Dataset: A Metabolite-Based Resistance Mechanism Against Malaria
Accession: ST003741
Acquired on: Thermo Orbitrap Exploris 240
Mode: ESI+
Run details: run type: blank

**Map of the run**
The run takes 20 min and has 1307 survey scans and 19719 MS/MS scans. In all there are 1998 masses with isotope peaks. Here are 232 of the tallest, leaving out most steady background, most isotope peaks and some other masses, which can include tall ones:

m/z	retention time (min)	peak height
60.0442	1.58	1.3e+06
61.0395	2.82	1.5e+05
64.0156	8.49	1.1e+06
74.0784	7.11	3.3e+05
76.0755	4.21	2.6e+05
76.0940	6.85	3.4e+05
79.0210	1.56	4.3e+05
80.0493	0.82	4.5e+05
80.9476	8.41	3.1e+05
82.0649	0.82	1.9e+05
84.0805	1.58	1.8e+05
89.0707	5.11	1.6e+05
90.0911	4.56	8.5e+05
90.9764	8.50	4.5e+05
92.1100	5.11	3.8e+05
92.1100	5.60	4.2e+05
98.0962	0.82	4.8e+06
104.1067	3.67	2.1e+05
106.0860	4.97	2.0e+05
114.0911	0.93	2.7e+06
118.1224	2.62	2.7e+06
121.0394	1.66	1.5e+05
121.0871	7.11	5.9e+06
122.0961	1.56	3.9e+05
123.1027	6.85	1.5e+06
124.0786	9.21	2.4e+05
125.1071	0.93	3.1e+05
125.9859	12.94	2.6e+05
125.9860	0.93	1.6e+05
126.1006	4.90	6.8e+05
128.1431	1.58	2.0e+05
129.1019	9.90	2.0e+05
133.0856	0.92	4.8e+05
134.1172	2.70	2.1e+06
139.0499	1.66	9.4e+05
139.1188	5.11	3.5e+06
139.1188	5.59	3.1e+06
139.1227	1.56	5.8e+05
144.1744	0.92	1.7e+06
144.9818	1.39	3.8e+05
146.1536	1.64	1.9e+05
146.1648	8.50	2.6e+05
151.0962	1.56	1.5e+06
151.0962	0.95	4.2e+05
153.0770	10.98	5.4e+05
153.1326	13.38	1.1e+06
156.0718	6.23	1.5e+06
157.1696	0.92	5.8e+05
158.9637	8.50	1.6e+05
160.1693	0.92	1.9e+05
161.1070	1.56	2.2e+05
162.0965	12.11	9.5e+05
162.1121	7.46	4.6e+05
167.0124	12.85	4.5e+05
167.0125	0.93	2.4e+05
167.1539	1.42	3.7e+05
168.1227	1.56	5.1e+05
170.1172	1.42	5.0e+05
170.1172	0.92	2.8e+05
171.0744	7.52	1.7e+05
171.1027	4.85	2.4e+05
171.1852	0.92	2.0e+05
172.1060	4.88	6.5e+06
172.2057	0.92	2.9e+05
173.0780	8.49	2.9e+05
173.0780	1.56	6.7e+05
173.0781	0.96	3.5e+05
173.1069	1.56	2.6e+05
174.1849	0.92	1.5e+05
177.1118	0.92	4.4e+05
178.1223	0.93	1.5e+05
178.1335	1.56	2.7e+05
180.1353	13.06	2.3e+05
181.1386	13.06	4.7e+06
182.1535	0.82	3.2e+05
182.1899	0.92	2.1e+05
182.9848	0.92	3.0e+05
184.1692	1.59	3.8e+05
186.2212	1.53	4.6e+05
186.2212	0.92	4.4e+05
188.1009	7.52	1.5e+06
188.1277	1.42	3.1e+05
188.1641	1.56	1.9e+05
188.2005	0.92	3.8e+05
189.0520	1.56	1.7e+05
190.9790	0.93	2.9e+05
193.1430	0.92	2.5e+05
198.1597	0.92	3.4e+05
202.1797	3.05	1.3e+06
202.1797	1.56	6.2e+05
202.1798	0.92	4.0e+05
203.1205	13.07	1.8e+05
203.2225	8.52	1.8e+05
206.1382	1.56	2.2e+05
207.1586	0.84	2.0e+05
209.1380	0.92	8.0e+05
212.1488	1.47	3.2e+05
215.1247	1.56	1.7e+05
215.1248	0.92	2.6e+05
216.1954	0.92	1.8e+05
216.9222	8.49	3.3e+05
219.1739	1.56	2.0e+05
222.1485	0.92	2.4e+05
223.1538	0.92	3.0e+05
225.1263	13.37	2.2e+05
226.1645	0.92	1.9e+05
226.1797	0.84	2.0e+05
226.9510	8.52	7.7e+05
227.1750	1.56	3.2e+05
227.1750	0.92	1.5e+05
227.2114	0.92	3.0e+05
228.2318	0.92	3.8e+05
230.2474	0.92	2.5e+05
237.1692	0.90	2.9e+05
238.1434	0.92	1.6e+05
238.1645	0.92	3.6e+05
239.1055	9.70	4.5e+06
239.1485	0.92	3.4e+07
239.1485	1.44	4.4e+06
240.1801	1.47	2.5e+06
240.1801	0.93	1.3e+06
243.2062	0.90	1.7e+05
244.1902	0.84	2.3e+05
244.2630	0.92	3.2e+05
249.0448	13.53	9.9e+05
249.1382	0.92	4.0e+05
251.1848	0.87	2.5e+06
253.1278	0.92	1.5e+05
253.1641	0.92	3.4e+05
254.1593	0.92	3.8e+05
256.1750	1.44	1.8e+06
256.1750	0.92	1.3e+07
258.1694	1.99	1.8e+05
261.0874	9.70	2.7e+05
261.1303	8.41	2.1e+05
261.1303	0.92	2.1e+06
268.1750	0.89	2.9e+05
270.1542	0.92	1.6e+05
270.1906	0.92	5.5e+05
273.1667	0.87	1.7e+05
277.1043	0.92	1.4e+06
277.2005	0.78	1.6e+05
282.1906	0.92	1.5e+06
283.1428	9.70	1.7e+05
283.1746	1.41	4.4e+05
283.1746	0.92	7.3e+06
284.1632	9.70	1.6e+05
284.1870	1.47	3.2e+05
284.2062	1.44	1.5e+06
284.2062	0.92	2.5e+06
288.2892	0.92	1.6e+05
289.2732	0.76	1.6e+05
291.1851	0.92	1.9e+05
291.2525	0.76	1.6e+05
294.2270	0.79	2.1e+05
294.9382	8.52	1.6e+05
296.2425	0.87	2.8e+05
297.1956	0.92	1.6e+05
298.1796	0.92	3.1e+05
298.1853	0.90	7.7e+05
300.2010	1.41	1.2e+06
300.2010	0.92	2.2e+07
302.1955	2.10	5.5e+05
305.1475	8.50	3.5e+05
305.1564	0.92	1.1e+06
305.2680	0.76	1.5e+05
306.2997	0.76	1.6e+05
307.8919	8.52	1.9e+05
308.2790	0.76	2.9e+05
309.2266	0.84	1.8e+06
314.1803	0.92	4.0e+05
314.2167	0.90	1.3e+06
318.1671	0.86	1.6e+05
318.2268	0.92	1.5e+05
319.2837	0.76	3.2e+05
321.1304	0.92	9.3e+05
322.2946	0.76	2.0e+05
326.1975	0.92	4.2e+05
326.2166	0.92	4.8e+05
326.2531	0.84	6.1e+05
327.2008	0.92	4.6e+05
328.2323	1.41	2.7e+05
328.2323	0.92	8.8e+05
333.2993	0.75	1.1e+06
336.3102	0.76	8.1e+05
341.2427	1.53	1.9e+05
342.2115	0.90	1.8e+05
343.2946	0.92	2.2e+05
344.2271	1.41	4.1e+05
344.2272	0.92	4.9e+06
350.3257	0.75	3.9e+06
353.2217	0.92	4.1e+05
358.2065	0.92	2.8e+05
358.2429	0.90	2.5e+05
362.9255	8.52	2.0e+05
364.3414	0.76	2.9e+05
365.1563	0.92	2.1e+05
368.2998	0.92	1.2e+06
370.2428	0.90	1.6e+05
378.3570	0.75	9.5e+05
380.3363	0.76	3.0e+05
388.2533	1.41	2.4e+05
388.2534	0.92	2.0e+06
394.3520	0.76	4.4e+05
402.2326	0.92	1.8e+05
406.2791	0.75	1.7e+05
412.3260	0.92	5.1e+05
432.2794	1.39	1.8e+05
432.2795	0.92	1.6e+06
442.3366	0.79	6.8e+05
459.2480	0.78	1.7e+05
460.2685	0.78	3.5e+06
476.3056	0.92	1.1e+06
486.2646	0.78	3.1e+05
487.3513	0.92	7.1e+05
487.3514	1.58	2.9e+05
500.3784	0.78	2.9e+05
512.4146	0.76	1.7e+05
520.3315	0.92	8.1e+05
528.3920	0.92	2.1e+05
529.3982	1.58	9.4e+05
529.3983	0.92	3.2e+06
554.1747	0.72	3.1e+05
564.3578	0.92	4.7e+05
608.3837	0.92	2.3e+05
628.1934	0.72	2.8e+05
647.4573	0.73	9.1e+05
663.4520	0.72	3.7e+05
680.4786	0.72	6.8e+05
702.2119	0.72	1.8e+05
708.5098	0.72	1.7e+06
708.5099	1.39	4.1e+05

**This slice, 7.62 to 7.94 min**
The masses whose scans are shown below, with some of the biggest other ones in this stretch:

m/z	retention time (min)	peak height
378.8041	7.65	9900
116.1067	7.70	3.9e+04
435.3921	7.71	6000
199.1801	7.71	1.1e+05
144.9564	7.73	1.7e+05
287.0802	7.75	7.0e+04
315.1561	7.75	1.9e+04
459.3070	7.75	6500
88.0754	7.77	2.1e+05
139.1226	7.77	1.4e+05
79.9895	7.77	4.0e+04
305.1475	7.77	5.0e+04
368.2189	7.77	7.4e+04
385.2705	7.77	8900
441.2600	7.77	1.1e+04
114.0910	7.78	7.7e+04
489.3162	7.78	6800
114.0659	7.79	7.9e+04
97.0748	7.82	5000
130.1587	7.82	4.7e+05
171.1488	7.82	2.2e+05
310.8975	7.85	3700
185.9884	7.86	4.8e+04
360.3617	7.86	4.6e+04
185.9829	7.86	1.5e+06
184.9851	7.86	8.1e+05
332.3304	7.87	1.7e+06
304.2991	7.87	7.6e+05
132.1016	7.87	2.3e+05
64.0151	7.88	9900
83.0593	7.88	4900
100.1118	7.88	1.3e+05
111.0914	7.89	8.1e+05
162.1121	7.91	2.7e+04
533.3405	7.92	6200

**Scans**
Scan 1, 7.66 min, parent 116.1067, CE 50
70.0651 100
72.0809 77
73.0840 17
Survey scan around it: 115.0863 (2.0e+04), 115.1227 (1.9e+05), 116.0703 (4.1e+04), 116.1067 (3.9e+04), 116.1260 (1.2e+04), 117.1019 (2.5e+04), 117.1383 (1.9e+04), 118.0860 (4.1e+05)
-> The ion is C6H14NO+.
Peaks: 72.0809 = C4H10N+ loss of C2H4O; 70.0651 = C4H8N+ loss of C2H6O

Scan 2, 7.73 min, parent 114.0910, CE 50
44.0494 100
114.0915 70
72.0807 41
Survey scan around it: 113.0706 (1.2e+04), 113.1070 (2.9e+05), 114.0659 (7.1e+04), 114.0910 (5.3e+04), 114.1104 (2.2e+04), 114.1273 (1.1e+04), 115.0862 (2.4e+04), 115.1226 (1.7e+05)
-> The ion is C6H12NO+.
Peaks: 114.0915 = C6H12NO+ (precursor); 72.0807 = C4H10N+ loss of C2H2O; 44.0494 = C2H6N+ loss of C4H6O

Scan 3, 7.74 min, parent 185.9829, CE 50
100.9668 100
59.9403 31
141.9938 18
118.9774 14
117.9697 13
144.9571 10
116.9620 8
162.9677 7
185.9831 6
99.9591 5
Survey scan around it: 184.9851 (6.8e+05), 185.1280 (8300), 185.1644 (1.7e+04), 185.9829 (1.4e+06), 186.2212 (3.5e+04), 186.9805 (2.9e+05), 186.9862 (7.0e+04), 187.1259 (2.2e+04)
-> Likely inorganic or metal-containing ion.

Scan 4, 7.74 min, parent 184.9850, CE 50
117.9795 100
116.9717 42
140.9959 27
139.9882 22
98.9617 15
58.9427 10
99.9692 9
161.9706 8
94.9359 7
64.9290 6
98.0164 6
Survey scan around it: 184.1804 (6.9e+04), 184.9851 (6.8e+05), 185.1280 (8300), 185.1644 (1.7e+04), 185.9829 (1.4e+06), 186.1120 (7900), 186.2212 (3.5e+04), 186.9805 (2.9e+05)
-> Likely inorganic or metal-containing ion.

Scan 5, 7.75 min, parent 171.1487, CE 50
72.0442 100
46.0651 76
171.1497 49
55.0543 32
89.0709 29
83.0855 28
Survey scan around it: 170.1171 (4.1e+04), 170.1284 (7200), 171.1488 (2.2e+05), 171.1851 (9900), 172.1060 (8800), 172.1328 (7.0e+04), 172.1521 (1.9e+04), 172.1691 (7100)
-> 3-Cyclohexyl-1,1-dimethylurea, CN(C)C(=O)NC1CCCCC1; C9H18N2O, [M+H]+. No standard was run. Class: Organic carbonic acids and derivatives.
Peaks: 171.1497 = C9H19N2O+ (precursor); 89.0709 = C3H9N2O+ loss of C6H10; 83.0855 = C6H11+ (piece *C1CCCCC1); 72.0442 = C3H6NO+ loss of C6H13N; 55.0543 = C4H7+ loss of C5H12N2O; 46.0651 = C2H8N+ loss of C7H11NO
Possible structures for C9H18N2O [M+H]+ (probability): 3-Cyclohexyl-1,1-dimethylurea, CN(C)C(=O)NC1CCCCC1, p=0.92; other, p=0.08

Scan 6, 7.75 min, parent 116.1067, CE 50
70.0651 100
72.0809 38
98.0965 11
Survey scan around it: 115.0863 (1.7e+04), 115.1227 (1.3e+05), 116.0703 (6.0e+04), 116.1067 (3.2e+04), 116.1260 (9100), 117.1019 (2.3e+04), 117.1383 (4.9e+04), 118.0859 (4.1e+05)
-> The ion is C6H14NO+.
Peaks: 98.0965 = C6H12N+ loss of H2O; 72.0809 = C4H10N+ loss of C2H4O; 70.0651 = C4H8N+ loss of C2H6O

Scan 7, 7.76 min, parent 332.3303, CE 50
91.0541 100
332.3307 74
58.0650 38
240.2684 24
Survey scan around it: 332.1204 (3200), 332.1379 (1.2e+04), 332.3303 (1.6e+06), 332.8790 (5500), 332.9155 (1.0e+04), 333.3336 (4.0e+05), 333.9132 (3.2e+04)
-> Benzyl-dimethyl-tetradecylammonium, CCCCCCCCCCCCCC[N+](C)(C)Cc1ccccc1 or a close isomer (C23H42N, [M]+). Class: Benzene and substituted derivatives.
Peaks: 332.3307 = C23H42N+ (precursor); 240.2684 = C16H34N+ loss of C7H8; 91.0541 = C7H7+; 58.0650 = C3H8N+

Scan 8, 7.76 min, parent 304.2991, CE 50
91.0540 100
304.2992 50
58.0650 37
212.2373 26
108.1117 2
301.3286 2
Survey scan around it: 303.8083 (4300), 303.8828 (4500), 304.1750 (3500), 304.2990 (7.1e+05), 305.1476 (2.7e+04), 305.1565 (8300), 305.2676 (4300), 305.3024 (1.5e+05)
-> The ion is C21H38N+. Class: Benzene and substituted derivatives.
Peaks: 304.2992 = C21H38N+ (precursor); 212.2373 = C14H30N+ loss of C7H8; 91.0540 = C7H7+; 58.0650 = C3H8N+

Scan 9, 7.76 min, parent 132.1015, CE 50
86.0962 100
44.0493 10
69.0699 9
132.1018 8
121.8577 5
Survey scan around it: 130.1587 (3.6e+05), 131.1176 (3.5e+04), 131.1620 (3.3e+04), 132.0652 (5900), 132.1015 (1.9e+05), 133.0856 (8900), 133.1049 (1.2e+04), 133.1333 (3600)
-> [M+H]+ of C6H13NO2; probably Leucine, CC(C)CC(N)C(=O)O or a near isomer. Class: Carboxylic acids and derivatives.
Peaks: 132.1018 = C6H14NO2+ (precursor); 86.0962 = C5H12N+ loss of CH2O2; 69.0699 = C5H9+ loss of CH5NO2; 44.0493 = C2H6N+ loss of C4H8O2

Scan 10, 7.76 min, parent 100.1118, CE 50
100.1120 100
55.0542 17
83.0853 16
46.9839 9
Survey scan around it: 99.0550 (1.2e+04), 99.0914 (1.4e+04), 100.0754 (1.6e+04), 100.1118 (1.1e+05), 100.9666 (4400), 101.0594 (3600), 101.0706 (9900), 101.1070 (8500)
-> The ion is C6H14N+.
Peaks: 100.1120 = C6H14N+ (precursor); 83.0853 = C6H11+ loss of NH3; 55.0542 = C4H7+ loss of C2H7N

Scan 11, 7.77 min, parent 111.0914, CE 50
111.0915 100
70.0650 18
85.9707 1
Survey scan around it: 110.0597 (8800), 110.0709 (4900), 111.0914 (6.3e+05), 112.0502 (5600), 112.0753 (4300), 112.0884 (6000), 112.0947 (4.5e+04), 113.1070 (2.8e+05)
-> The ion is C6H11N2+. This scan alone may not settle the call.
Peaks: 111.0915 = C6H11N2+ (precursor); 70.0650 = C4H8N+ loss of C2H3N

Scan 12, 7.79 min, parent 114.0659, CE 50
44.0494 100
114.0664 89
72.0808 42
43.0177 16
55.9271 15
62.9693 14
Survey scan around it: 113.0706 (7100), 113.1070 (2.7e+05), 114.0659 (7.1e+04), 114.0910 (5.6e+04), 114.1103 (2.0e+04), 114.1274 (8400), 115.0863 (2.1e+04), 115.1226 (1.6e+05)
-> Unassigned. The spectrum may be mixed.

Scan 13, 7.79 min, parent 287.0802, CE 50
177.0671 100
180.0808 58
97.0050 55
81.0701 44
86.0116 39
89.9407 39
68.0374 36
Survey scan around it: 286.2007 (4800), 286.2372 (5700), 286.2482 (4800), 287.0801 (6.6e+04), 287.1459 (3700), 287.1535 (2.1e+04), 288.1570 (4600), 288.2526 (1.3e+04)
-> Likely formula C9H20O6P2 ([M+H]+, ion C9H21O6P2+).
Peaks: 177.0671 = C7H14O3P+ loss of C2H7O3P; 97.0050 = CH6O3P+ loss of C8H15O3P; 81.0701 = C6H9+
Possible structures for C9H20O6P2 [M+H]+ (probability): CCC1(COP(C)(=O)OC)COP(C)(=O)OC1, p=0.38; other, p=0.62

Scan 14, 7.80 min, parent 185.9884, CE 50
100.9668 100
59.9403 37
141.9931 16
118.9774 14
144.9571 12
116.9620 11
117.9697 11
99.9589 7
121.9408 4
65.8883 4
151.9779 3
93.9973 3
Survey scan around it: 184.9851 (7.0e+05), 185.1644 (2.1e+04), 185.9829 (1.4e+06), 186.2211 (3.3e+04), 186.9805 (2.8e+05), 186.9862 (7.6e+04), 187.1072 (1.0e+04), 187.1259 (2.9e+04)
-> Likely inorganic or metal-containing ion. The spectrum may be mixed.

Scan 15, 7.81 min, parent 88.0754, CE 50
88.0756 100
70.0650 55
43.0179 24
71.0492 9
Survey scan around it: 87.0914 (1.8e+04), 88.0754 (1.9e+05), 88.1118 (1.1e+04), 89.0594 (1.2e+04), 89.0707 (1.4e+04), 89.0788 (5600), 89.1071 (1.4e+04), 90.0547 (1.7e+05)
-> Likely formula C4H9NO ([M+H]+, ion C4H10NO+).
Peaks: 88.0756 = C4H10NO+ (precursor); 71.0492 = C4H7O+ loss of NH3; 70.0650 = C4H8N+ loss of H2O; 43.0179 = C2H3O+ loss of C2H7N
Possible structures for C4H9NO [M+H]+ (probability): 3-aminobutan-2-one, CC(=O)C(C)N, p=0.23; 4-iminobutan-2-ol, CC(O)CC=N, p=0.03; other, p=0.74

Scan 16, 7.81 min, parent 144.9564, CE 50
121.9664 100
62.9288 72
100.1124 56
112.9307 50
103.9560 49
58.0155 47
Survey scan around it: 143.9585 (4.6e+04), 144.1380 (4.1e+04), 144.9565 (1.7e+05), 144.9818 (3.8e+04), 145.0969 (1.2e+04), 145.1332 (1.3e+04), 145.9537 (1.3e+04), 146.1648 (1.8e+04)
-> Likely inorganic or metal-containing ion.

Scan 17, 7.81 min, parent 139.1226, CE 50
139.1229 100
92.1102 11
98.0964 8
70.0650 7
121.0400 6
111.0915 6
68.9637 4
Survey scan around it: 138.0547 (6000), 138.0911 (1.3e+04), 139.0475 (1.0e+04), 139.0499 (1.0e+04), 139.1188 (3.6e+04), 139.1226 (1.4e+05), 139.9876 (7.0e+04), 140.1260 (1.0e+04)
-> The ion is C8H15N2+.

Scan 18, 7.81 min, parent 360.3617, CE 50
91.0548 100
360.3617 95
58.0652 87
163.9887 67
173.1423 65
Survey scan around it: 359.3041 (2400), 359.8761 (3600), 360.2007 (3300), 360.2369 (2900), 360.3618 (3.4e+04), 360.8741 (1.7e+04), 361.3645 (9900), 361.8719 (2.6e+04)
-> The ion is C25H46N+. Class: Benzene and substituted derivatives.
Peaks: 360.3617 = C25H46N+ (precursor); 91.0548 = C7H7+; 58.0652 = C3H8N+

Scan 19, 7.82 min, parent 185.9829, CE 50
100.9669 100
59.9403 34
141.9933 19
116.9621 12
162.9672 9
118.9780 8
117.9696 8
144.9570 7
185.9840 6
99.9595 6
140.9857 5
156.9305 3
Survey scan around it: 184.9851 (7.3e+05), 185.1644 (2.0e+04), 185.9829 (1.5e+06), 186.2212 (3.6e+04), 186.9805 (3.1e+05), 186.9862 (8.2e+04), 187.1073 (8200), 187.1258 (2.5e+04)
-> Likely inorganic or metal-containing ion.

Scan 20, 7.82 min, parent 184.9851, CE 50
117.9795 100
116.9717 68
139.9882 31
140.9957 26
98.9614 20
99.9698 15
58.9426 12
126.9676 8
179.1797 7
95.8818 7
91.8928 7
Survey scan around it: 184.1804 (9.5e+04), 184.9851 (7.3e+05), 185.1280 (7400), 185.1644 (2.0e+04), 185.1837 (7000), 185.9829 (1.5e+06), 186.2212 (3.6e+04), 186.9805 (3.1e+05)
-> Likely inorganic or metal-containing ion.

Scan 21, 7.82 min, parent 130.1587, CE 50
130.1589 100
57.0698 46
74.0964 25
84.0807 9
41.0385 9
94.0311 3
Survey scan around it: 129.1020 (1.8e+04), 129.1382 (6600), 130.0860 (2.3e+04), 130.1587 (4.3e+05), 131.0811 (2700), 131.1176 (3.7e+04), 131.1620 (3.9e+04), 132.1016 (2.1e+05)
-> The ion is C8H20N+.
Peaks: 130.1589 = C8H20N+ (precursor); 74.0964 = C4H12N+ loss of C4H8; 57.0698 = C4H9+ loss of C4H11N; 41.0385 = C3H5+

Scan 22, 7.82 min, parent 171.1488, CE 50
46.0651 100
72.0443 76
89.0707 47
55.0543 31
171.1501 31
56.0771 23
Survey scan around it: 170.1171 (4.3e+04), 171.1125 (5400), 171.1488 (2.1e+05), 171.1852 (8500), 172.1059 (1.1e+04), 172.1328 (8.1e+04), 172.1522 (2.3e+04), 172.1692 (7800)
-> Likely formula C9H18N2O ([M+H]+, ion C9H19N2O+).
Peaks: 171.1501 = C9H19N2O+ (precursor); 89.0707 = C3H9N2O+ loss of C6H10; 72.0443 = C3H6NO+ loss of C6H13N; 55.0543 = C4H7+ loss of C5H12N2O; 46.0651 = C2H8N+ loss of C7H11NO
Possible structures for C9H18N2O [M+H]+ (probability): 3-Cyclohexyl-1,1-dimethylurea, CN(C)C(=O)NC1CCCCC1, p=0.31; other, p=0.69

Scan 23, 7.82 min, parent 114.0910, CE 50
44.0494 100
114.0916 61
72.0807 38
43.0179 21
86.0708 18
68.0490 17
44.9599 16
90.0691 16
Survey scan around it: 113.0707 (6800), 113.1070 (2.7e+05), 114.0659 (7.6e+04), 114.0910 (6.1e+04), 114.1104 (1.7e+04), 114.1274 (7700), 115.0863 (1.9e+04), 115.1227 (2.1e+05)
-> The ion is C6H12NO+.
Peaks: 114.0916 = C6H12NO+ (precursor); 72.0807 = C4H10N+ loss of C2H2O; 68.0490 = C4H6N+ loss of C2H6O; 44.0494 = C2H6N+ loss of C4H6O; 43.0179 = C2H3O+ loss of C4H9N

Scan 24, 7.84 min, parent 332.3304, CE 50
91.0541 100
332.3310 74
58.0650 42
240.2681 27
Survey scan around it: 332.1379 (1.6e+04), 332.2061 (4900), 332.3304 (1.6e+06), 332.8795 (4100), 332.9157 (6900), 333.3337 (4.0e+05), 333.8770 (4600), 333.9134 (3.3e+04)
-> Benzyl-dimethyl-tetradecylammonium, CCCCCCCCCCCCCC[N+](C)(C)Cc1ccccc1 or a close isomer (C23H42N, [M]+).
Peaks: 332.3310 = C23H42N+ (precursor); 240.2681 = C16H34N+ loss of C7H8; 91.0541 = C7H7+; 58.0650 = C3H8N+

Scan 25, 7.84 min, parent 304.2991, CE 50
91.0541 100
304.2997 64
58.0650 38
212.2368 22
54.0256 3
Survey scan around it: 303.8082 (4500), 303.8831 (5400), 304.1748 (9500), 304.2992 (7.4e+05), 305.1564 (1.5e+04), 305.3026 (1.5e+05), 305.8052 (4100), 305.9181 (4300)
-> Benzododecinium, CCCCCCCCCCCC[N+](C)(C)Cc1ccccc1 or a close isomer (C21H38N, [M]+). Class: Benzene and substituted derivatives.
Peaks: 304.2997 = C21H38N+ (precursor); 212.2368 = C14H30N+ loss of C7H8; 91.0541 = C7H7+; 58.0650 = C3H8N+

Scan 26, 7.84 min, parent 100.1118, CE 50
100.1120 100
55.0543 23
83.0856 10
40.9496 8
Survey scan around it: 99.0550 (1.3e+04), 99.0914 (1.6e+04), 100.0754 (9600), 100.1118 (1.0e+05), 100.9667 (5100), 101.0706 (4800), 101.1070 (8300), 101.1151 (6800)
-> The ion is C6H14N+.
Peaks: 100.1120 = C6H14N+ (precursor); 83.0856 = C6H11+ loss of NH3; 55.0543 = C4H7+ loss of C2H7N

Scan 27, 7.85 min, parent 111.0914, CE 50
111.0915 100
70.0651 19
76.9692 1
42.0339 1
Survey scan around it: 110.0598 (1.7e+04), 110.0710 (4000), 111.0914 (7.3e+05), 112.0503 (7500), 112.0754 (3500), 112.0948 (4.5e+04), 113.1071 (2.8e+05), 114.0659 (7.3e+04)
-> The ion is C6H11N2+.
Peaks: 111.0915 = C6H11N2+ (precursor); 70.0651 = C4H8N+ loss of C2H3N

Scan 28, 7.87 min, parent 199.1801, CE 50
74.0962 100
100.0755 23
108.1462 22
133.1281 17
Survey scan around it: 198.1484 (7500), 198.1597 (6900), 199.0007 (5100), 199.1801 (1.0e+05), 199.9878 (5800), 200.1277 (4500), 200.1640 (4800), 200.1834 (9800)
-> Likely formula C11H22N2O ([M+H]+, ion C11H23N2O+).
Peaks: 100.0755 = C5H10NO+ loss of C6H13N; 74.0962 = C4H12N+ loss of C7H11NO
Possible structures for C11H22N2O [M+H]+ (probability): 3-cyclohexyl-1,1-diethylurea, CCN(CC)C(=O)NC1CCCCC1, p=0.26; other, p=0.74

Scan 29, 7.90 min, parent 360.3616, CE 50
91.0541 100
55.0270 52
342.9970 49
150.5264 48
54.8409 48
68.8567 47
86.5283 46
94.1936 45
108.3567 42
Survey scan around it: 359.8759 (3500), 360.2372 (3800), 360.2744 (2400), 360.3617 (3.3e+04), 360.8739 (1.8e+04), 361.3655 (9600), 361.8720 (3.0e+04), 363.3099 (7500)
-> Tentative composition C25H46N+. Much of the strong signal is not assigned to this ion.

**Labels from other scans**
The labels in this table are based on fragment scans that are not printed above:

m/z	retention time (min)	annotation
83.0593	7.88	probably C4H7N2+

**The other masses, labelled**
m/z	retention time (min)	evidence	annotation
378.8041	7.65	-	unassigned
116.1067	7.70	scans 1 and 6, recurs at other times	C6H14NO+ (perhaps background, or a peak's tail)
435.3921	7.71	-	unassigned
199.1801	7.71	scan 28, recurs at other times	probably C11H22N2O [M+H]+ (perhaps background, or a peak's tail)
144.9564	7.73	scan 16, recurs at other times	probably an inorganic or metal-containing ion (perhaps background, or a peak's tail)
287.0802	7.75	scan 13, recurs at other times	probably C9H20O6P2 [M+H]+ (perhaps background, or a peak's tail)
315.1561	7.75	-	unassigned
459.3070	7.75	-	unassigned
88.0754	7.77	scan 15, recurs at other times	probably C4H9NO [M+H]+ (perhaps background, or a peak's tail)
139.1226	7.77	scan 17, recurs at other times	probably C8H15N2+ (perhaps background, or a peak's tail)
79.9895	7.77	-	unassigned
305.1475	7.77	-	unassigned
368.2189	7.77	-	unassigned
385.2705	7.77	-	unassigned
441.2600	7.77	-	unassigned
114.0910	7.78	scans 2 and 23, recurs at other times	C6H12NO+ (perhaps background, or a peak's tail)
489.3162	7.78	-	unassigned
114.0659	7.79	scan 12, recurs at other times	unassigned (perhaps background, or a peak's tail)
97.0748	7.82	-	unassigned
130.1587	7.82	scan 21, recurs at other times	C8H20N+ (perhaps background, or a peak's tail)
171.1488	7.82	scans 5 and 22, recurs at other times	3-Cyclohexyl-1,1-dimethylurea, C9H18N2O [M+H]+ (perhaps background, or a peak's tail)
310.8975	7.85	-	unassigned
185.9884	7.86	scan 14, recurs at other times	probably an inorganic or metal-containing ion (perhaps background, or a peak's tail)
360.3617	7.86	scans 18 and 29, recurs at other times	C25H46N+ (perhaps background, or a peak's tail)
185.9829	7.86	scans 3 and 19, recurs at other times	probably an inorganic or metal-containing ion (perhaps background, or a peak's tail)
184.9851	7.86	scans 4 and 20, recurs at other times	probably an inorganic or metal-containing ion (perhaps background, or a peak's tail)
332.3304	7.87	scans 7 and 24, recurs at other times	Benzyl-dimethyl-tetradecylammonium or an isomer, C23H42N [M]+, usually a lab contaminant (perhaps background, or a peak's tail)
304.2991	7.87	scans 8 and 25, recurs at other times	Benzododecinium or an isomer, C21H38N [M]+, usually a lab contaminant (perhaps background, or a peak's tail)
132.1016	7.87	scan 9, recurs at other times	likely Leucine or an isomer, C6H13NO2 [M+H]+ (perhaps background, or a peak's tail)
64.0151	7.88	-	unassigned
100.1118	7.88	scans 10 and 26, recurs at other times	C6H14N+ (perhaps background, or a peak's tail)
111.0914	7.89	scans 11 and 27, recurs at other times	probably C6H11N2+ (perhaps background, or a peak's tail)
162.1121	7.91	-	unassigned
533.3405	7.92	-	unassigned